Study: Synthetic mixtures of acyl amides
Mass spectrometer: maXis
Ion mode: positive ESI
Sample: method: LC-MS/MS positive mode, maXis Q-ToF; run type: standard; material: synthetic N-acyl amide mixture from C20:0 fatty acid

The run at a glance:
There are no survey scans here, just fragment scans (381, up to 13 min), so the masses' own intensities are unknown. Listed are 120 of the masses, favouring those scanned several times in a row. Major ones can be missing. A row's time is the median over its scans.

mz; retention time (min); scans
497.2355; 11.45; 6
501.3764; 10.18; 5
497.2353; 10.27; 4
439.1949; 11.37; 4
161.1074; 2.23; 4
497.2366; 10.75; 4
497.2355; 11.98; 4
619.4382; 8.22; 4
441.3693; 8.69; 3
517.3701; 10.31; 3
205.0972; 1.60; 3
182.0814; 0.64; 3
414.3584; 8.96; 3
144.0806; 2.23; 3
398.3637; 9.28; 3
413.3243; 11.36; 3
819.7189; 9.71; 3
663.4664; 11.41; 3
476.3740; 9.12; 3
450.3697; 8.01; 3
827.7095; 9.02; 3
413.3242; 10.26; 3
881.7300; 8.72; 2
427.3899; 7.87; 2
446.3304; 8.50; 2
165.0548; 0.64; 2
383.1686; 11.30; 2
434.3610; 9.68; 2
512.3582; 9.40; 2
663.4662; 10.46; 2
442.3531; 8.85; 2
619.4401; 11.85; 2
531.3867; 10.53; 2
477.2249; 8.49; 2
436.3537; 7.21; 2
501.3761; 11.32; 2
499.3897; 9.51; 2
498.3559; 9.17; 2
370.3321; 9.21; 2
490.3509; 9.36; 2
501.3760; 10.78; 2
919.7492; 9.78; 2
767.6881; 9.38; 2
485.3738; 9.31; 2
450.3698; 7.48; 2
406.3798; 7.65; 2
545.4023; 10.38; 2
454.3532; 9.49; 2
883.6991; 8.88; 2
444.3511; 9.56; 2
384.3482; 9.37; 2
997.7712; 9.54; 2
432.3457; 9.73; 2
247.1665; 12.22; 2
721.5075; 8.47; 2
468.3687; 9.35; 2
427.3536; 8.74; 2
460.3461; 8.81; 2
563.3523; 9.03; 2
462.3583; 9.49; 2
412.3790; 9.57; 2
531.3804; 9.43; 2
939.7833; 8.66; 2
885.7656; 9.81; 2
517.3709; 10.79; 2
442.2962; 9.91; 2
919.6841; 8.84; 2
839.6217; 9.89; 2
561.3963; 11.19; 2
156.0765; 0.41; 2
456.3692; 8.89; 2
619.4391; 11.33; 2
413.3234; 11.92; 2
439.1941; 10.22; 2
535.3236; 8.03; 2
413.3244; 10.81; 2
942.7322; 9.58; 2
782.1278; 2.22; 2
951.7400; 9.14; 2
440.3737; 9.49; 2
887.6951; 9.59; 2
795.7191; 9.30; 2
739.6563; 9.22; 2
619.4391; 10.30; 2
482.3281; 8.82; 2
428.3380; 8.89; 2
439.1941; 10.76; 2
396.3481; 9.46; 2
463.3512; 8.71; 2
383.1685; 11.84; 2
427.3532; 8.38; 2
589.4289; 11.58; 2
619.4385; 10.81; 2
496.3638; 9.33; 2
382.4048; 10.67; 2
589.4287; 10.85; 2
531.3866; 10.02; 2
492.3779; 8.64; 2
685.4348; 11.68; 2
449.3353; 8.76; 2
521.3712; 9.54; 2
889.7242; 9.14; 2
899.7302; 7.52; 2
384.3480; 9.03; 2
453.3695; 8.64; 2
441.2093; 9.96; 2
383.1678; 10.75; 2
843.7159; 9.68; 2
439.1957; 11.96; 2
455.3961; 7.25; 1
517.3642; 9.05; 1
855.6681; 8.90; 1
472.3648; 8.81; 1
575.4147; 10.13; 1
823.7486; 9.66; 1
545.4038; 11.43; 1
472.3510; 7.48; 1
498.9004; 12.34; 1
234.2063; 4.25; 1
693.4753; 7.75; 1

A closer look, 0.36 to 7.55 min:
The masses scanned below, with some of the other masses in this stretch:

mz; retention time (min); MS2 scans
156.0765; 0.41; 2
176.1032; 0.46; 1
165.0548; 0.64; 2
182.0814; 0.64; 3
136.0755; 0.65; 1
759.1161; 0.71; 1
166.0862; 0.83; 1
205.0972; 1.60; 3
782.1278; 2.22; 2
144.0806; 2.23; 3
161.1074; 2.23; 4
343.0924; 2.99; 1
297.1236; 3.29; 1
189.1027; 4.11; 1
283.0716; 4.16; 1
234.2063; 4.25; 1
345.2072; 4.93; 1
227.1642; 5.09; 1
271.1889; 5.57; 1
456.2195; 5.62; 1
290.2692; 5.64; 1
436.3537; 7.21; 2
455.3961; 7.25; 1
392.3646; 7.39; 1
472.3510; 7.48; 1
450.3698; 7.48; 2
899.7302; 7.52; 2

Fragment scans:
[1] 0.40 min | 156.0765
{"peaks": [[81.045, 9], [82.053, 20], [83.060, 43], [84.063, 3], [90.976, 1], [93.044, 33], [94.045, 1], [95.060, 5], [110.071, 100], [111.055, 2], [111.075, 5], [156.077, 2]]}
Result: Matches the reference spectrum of histidine. Formula C6H9N3O2, ion [M+H]+, structure NC(Cc1cnc[nH]1)C(=O)O. No standard was run, so an isomer is possible. Belongs to Organic acids and derivatives / Carboxylic acids and derivatives.
Assigned peaks:
  156.077 = C6H10N3O2+ precursor
  111.055 = C5H7N2O+ (CH3NO lost)
  110.071 = C5H8N3+ histidine immonium
  95.060 = C5H7N2+ (CH3NO2 lost)
  93.044 = C5H5N2+ (CH5NO2 lost)
  83.060 = C4H7N2+ (piece *Cc1cnc[nH]1)
  81.045 = C4H5N2+ (piece *Cc1cnc[nH]1)

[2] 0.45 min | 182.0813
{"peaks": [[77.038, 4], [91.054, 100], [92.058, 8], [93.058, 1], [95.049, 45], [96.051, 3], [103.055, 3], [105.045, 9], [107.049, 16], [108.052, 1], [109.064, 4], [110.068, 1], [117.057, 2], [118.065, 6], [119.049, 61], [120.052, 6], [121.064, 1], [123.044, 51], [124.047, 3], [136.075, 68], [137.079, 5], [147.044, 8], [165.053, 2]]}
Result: C9H11NO3, seen as [M+H]+. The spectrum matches Tyrosine, NC(Cc1ccc(O)cc1)C(=O)O (MSI level 2).
Assigned peaks:
  147.044 = C9H7O2+ (H2O + NH3 lost)
  136.075 = C8H10NO+ tyrosine immonium
  119.049 = C8H7O+ (CH5NO2 lost)
  118.065 = C8H8N+ (CH2O2 + H2O lost)
  109.064 = C7H9O+ (piece *Cc1ccc(O)cc1)
  107.049 = C7H7O+ hydroxybenzyl
  103.055 = C8H7+ (CH5NO3 lost)
  95.049 = C6H7O+ (piece *c1ccc(O)cc1)
  91.054 = C7H7+ benzyl/tropylium
  77.038 = C6H5+ phenyl

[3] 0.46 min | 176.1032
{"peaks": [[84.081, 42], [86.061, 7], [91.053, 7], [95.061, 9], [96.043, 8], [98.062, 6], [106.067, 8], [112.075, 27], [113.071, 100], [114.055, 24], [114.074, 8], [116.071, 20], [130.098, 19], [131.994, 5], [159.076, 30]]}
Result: Likely Citrulline, NC(=O)NCCCC(N)C(=O)O (C6H13N3O3, [M+H]+). Class: Carboxylic acids and derivatives.
Candidates for C6H13N3O3 [M+H]+, with the chance of each:
  Citrulline, NC(=O)NCCCC(N)C(=O)O, p=79%
  something else, p=21%
Assigned peaks:
  159.076 = C6H11N2O3+ (NH3 lost)
  130.098 = C5H12N3O+ (CH2O2 lost)
  116.071 = C5H10NO2+ (piece *CCCC(N)C(=O)O)
  114.055 = C5H8NO2+ (CH6N2O lost)
  113.071 = C5H9N2O+ (CH5NO2 lost)
  95.061 = C5H7N2+
  84.081 = C5H10N+ (CH4N2O3 lost)

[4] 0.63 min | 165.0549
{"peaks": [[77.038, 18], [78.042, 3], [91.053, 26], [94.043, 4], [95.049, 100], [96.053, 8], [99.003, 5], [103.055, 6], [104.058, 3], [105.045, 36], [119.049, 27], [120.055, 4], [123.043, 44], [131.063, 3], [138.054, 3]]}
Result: Comes out with scan 2, and together they fit one molecule, C9H11NO3, as [M+H]+ there and [M+H-NH3]+ here. That would make the ion C9H9O3+.
Assigned peaks:
  119.049 = C8H7O+ (CH2O2 lost)
  103.055 = C8H7+ (CH2O3 lost)
  95.049 = C6H7O+ (C3H2O2 lost)
  91.053 = C7H7+ (C2H2O3 lost)
  77.038 = C6H5+ (C3H4O3 lost)

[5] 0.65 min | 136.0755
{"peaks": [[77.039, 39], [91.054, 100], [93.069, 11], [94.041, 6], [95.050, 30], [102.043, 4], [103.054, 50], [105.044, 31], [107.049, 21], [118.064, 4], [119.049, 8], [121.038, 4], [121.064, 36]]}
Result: Ion formula C8H10NO+; adduct and structure open. May be an in-source fragment.
Assigned peaks:
  119.049 = C8H7O+ (NH3 lost)
  107.049 = C7H7O+ (CH3N lost)
  95.050 = C6H7O+ (C2H3N lost)
  93.069 = C7H9+ (HNCO lost)
  91.054 = C7H7+ (CH3NO lost)
  77.039 = C6H5+ (C2H5NO lost)

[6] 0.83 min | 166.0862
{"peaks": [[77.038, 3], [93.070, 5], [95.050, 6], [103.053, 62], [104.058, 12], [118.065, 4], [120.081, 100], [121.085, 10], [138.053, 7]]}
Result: Likely Phenylalanine, NC(Cc1ccccc1)C(=O)O (C9H11NO2, [M+H]+).
Candidates for C9H11NO2 [M+H]+, with the chance of each:
  Phenylalanine, NC(Cc1ccccc1)C(=O)O, p=88%
  something else, p=12%
Assigned peaks:
  120.081 = C8H10N+ phenylalanine immonium
  103.053 = C8H7+ (CH5NO2 lost)
  95.050 = C6H7O+ (C3H5NO lost)
  93.070 = C7H9+ (piece *Cc1ccccc1)

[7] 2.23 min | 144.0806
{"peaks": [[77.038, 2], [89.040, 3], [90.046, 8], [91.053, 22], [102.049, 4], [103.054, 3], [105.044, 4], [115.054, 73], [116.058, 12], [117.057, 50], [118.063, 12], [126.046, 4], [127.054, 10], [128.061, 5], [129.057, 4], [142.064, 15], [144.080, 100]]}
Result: Ion formula C10H10N+; adduct and structure open. Class: Indoles and derivatives.
Assigned peaks:
  144.080 = C10H10N+ precursor
  127.054 = C10H7+ (NH3 lost)
  117.057 = C8H7N+•
  115.054 = C9H7+ (CH3N lost)
  103.054 = C8H7+ (C2H3N lost)
  91.053 = C7H7+ (C3H3N lost)
  90.046 = C7H6+•

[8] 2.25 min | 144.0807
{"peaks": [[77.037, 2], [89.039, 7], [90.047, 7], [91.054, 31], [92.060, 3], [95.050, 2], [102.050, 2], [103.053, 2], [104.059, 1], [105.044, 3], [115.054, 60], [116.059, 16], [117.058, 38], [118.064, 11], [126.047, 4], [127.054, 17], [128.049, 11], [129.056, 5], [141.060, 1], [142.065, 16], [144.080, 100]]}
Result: Ion formula C10H10N+; adduct and structure open.
Assigned peaks:
  144.080 = C10H10N+ precursor
  128.049 = C9H6N+ (CH4 lost)
  127.054 = C10H7+ (NH3 lost)
  115.054 = C9H7+ (CH3N lost)
  91.054 = C7H7+ (C3H3N lost)
  90.047 = C7H6+•
  89.039 = C7H5+ (C3H5N lost)

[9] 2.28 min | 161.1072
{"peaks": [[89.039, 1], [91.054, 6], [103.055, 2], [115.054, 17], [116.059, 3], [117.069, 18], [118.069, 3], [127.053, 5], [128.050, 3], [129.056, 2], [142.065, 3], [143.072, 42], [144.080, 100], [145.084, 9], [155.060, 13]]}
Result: Likely Tryptamine, NCCc1c[nH]c2ccccc12 (C10H12N2, [M+H]+).
Candidates for C10H12N2 [M+H]+, with the chance of each:
  Tryptamine, NCCc1c[nH]c2ccccc12, p=83%
  something else, p=17%
Assigned peaks:
  144.080 = C10H10N+ (NH3 lost)
  143.072 = C10H9N+•
  117.069 = C9H9+ (CH4N2 lost)
  115.054 = C9H7+ (CH6N2 lost)
  91.054 = C7H7+ (C3H6N2 lost)

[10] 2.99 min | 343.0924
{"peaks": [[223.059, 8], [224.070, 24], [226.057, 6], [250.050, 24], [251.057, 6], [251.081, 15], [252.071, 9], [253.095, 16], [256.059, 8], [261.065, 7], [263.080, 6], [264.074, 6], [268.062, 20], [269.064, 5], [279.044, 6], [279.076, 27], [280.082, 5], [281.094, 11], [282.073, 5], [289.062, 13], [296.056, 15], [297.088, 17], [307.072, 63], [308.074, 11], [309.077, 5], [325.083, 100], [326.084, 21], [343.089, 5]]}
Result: Likely formula C17H14N2O6 ([M+H]+, ion C17H15N2O6+).

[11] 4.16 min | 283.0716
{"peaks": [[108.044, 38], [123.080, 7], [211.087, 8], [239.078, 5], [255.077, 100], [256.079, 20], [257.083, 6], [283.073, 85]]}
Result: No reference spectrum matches. Formula: undetermined. Losses from the precursor: CO to 255.077. By mass alone: 123.080 C8H11O+.

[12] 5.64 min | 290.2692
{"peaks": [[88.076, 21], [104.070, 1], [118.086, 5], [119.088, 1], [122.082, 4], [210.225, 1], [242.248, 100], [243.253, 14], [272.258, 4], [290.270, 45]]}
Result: Likely formula C16H35NO3 ([M+H]+, ion C16H36NO3+). Class: Organonitrogen compounds.
Candidates for C16H35NO3 [M+H]+, with the chance of each:
  N,N-bis(2-hydroxyethyl)dodecan-1-amine oxide, CCCCCCCCCCCC[N+]([O-])(CCO)CCO, p=46%
  something else, p=54%
Assigned peaks:
  290.270 = C16H36NO3+ precursor
  242.248 = C15H32NO+ (CH4O2 lost)
  118.086 = C5H12NO2+ (C11H24O lost)
  88.076 = C4H10NO+

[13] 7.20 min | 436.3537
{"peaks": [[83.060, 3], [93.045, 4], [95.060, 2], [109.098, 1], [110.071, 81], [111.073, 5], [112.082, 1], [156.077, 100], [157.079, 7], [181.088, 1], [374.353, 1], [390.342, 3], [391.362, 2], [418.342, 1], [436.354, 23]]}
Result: Level 2: His-C19:0 | C25H45N3O3 | [M+H]+ | CCCCCCCCCCCCCCCCCCC(=O)NC(Cc1ncc[nH]1)C(=O)O Chain, branch and double-bond positions are not determined.
Assigned peaks:
  436.354 = C25H46N3O3+ precursor
  418.342 = C25H44N3O2+ (H2O lost)
  374.353 = C24H44N3+ (CH2O3 lost)
  156.077 = C6H10N3O2+
  110.071 = C5H8N3+
  95.060 = C5H7N2+
  93.045 = C5H5N2+
  83.060 = C4H7N2+

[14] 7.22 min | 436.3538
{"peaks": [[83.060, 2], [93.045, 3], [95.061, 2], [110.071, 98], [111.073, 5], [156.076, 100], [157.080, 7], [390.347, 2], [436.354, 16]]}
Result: Putatively His-C19:0 (C25H45N3O3, [M+H]+): CCCCCCCCCCCCCCCCCCC(=O)NC(Cc1ncc[nH]1)C(=O)O Chain, branch and double-bond positions are not determined.
Assigned peaks:
  436.354 = C25H46N3O3+ precursor
  390.347 = C24H44N3O+ (CH2O2 lost)
  156.076 = C6H10N3O2+
  110.071 = C5H8N3+
  95.061 = C5H7N2+
  93.045 = C5H5N2+
  83.060 = C4H7N2+

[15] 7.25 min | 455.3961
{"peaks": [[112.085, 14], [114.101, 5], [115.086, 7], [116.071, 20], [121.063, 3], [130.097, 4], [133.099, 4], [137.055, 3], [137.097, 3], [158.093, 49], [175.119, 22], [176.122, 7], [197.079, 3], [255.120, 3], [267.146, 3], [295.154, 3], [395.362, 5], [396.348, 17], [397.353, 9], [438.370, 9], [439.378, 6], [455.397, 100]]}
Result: Likely formula C25H50N4O3 ([M+H]+, ion C25H51N4O3+). Class: Carboxylic acids and derivatives.
Candidates for C25H50N4O3 [M+H]+, with the chance of each:
  CCCCCCCCCCCCCCCCCCC(=O)NC(CCCNC(=N)N)C(=O)O (in silico), p=11%
  something else, p=89%
Assigned peaks:
  455.397 = C25H51N4O3+ precursor
  397.353 = C22H45N4O2+ (C3H6O lost)
  395.362 = C24H47N2O2+ (CH4N2O lost)
  175.119 = C6H15N4O2+
  158.093 = C6H12N3O2+
  130.097 = C5H12N3O+
  116.071 = C5H10NO2+
  115.086 = C5H11N2O+

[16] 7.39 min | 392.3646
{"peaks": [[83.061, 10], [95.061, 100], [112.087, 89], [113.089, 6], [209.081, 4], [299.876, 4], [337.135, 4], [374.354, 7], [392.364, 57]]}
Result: Likely formula C24H45N3O ([M+H]+, ion C24H46N3O+). Class: Fatty Acyls.
Assigned peaks:
  392.364 = C24H46N3O+ precursor
  112.087 = C5H10N3+
  95.061 = C5H7N2+
  83.061 = C4H7N2+

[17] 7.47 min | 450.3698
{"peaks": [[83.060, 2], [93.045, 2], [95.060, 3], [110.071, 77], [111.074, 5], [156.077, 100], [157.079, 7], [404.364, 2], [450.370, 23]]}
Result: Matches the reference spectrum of His-C20:0. Formula C26H47N3O3, ion [M+H]+, structure C(CCCCCCCCCCCCC)CCCCCC(=O)NC(Cc1ncc[nH]1)C(=O)O. Chain isomers are possible.
Assigned peaks:
  450.370 = C26H48N3O3+ precursor
  404.364 = C25H46N3O+ (CH2O2 lost)
  156.077 = C6H10N3O2+
  110.071 = C5H8N3+
  95.060 = C5H7N2+
  93.045 = C5H5N2+
  83.060 = C4H7N2+

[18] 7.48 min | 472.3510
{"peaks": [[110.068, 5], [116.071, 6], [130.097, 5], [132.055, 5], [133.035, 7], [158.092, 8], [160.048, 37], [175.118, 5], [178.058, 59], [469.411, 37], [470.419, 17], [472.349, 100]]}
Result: Elutes with scan 17, and together they fit one molecule, C26H47N3O3, as [M+H]+ there and [M+Na]+ here. Likely His-C20:0, CCCCCCCCCCCCCCCCCCCC(=O)NC(Cc1ncc[nH]1)C(=O)O or a close isomer (C26H47N3O3, [M+Na]+). Class: Carboxylic acids and derivatives.
Candidates for C26H47N3O3 [M+Na]+, with the chance of each:
  His-C20:0, CCCCCCCCCCCCCCCCCCCC(=O)NC(Cc1ncc[nH]1)C(=O)O, p=22%
  2-(icosanoylamino)-3-(1H-imidazol-5-yl)propanoic acid, CCCCCCCCCCCCCCCCCCCC(=O)NC(Cc1cnc[nH]1)C(=O)O (in silico), p=3%
  something else, p=75%
Assigned peaks:
  472.349 = C26H47N3NaO3+ precursor
  178.058 = C6H9N3NaO2+
  160.048 = C6H7N3NaO+
  158.092 = C6H12N3O2+
  132.055 = C7H6N3+
  130.097 = C5H12N3O+
  116.071 = C5H10NO2+
  110.068 = C3H9N3Na+

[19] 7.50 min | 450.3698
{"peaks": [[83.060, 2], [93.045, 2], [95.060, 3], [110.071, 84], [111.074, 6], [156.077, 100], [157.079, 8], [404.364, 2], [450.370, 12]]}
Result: [M+H]+ of His-C20:0 (C26H47N3O3); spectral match. CCCCCCCCCCCCCCCCCCCC(=O)NC(Cc1ncc[nH]1)C(=O)O Branching and double-bond position are not determined by this spectrum.
Assigned peaks:
  450.370 = C26H48N3O3+ precursor
  156.077 = C6H10N3O2+
  110.071 = C5H8N3+
  95.060 = C5H7N2+
  93.045 = C5H5N2+
  83.060 = C4H7N2+

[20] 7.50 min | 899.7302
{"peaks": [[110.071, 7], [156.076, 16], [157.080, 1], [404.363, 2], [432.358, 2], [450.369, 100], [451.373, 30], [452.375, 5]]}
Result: Elutes with scan 17, and the two masses fit one molecule, C26H47N3O3, as [M+H]+ there and [2M+H]+ here. Tentatively His-C20:0, CCCCCCCCCCCCCCCCCCCC(=O)NC(Cc1ncc[nH]1)C(=O)O or a related isomer (C26H47N3O3, [2M+H]+). Another ion of the same compound would help confirm this.
Assigned peaks:
  450.369 = C26H48N3O3+
  156.076 = C6H10N3O2+
  110.071 = C5H8N3+

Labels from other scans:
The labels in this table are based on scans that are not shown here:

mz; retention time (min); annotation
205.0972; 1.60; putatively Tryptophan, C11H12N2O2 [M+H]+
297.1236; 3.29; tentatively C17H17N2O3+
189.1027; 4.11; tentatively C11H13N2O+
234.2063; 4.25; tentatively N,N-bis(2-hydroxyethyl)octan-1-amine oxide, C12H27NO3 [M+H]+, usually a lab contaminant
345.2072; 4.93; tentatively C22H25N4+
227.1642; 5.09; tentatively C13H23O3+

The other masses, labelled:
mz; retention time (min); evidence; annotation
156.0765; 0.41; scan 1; putatively histidine, C6H9N3O2 [M+H]+
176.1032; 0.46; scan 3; likely Citrulline, C6H13N3O3 [M+H]+
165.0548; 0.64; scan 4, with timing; probably [M+H-NH3]+ of the molecule that gives 182.0814 (putatively Tyrosine)
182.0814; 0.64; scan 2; putatively Tyrosine, C9H11NO3 [M+H]+
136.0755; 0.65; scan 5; C8H10NO+
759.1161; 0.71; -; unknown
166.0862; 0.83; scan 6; likely Phenylalanine, C9H11NO2 [M+H]+
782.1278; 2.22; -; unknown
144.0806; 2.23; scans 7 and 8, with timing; probably [M+H-NH3]+ of the molecule that gives 161.1074 (likely Tryptamine)
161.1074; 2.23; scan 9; likely Tryptamine, C10H12N2 [M+H]+
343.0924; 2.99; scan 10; probably C17H14N2O6 [M+H]+
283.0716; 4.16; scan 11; unknown
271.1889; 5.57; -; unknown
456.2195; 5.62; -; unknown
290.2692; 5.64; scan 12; probably C16H35NO3 [M+H]+
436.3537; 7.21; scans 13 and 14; putatively His-C19:0 or an isomer, C25H45N3O3 [M+H]+
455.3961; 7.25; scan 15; probably C25H50N4O3 [M+H]+
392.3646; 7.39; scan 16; probably C24H45N3O [M+H]+
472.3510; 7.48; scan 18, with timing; probably [M+Na]+ of the molecule that gives 450.3698 (putatively His-C20:0 or an isomer)
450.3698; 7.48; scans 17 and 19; putatively His-C20:0 or an isomer, C26H47N3O3 [M+H]+
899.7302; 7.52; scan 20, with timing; probably [2M+H]+ of the molecule that gives 450.3698 (putatively His-C20:0 or an isomer)

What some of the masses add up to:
- At 0.64 min, 2 masses probably come from one molecule, putatively Tyrosine (C9H11NO3): 182.0814 [M+H]+ and 165.0548 [M+H-NH3]+.
- At 2.23 min, 2 masses probably come from one molecule, likely Tryptamine (C10H12N2): 161.1074 [M+H]+ and 144.0806 [M+H-NH3]+.
- At 7.48 min, 3 masses probably come from one molecule, putatively His-C20:0 or an isomer (C26H47N3O3): 450.3698 [M+H]+, 472.3510 [M+Na]+ and 899.7302 [2M+H]+.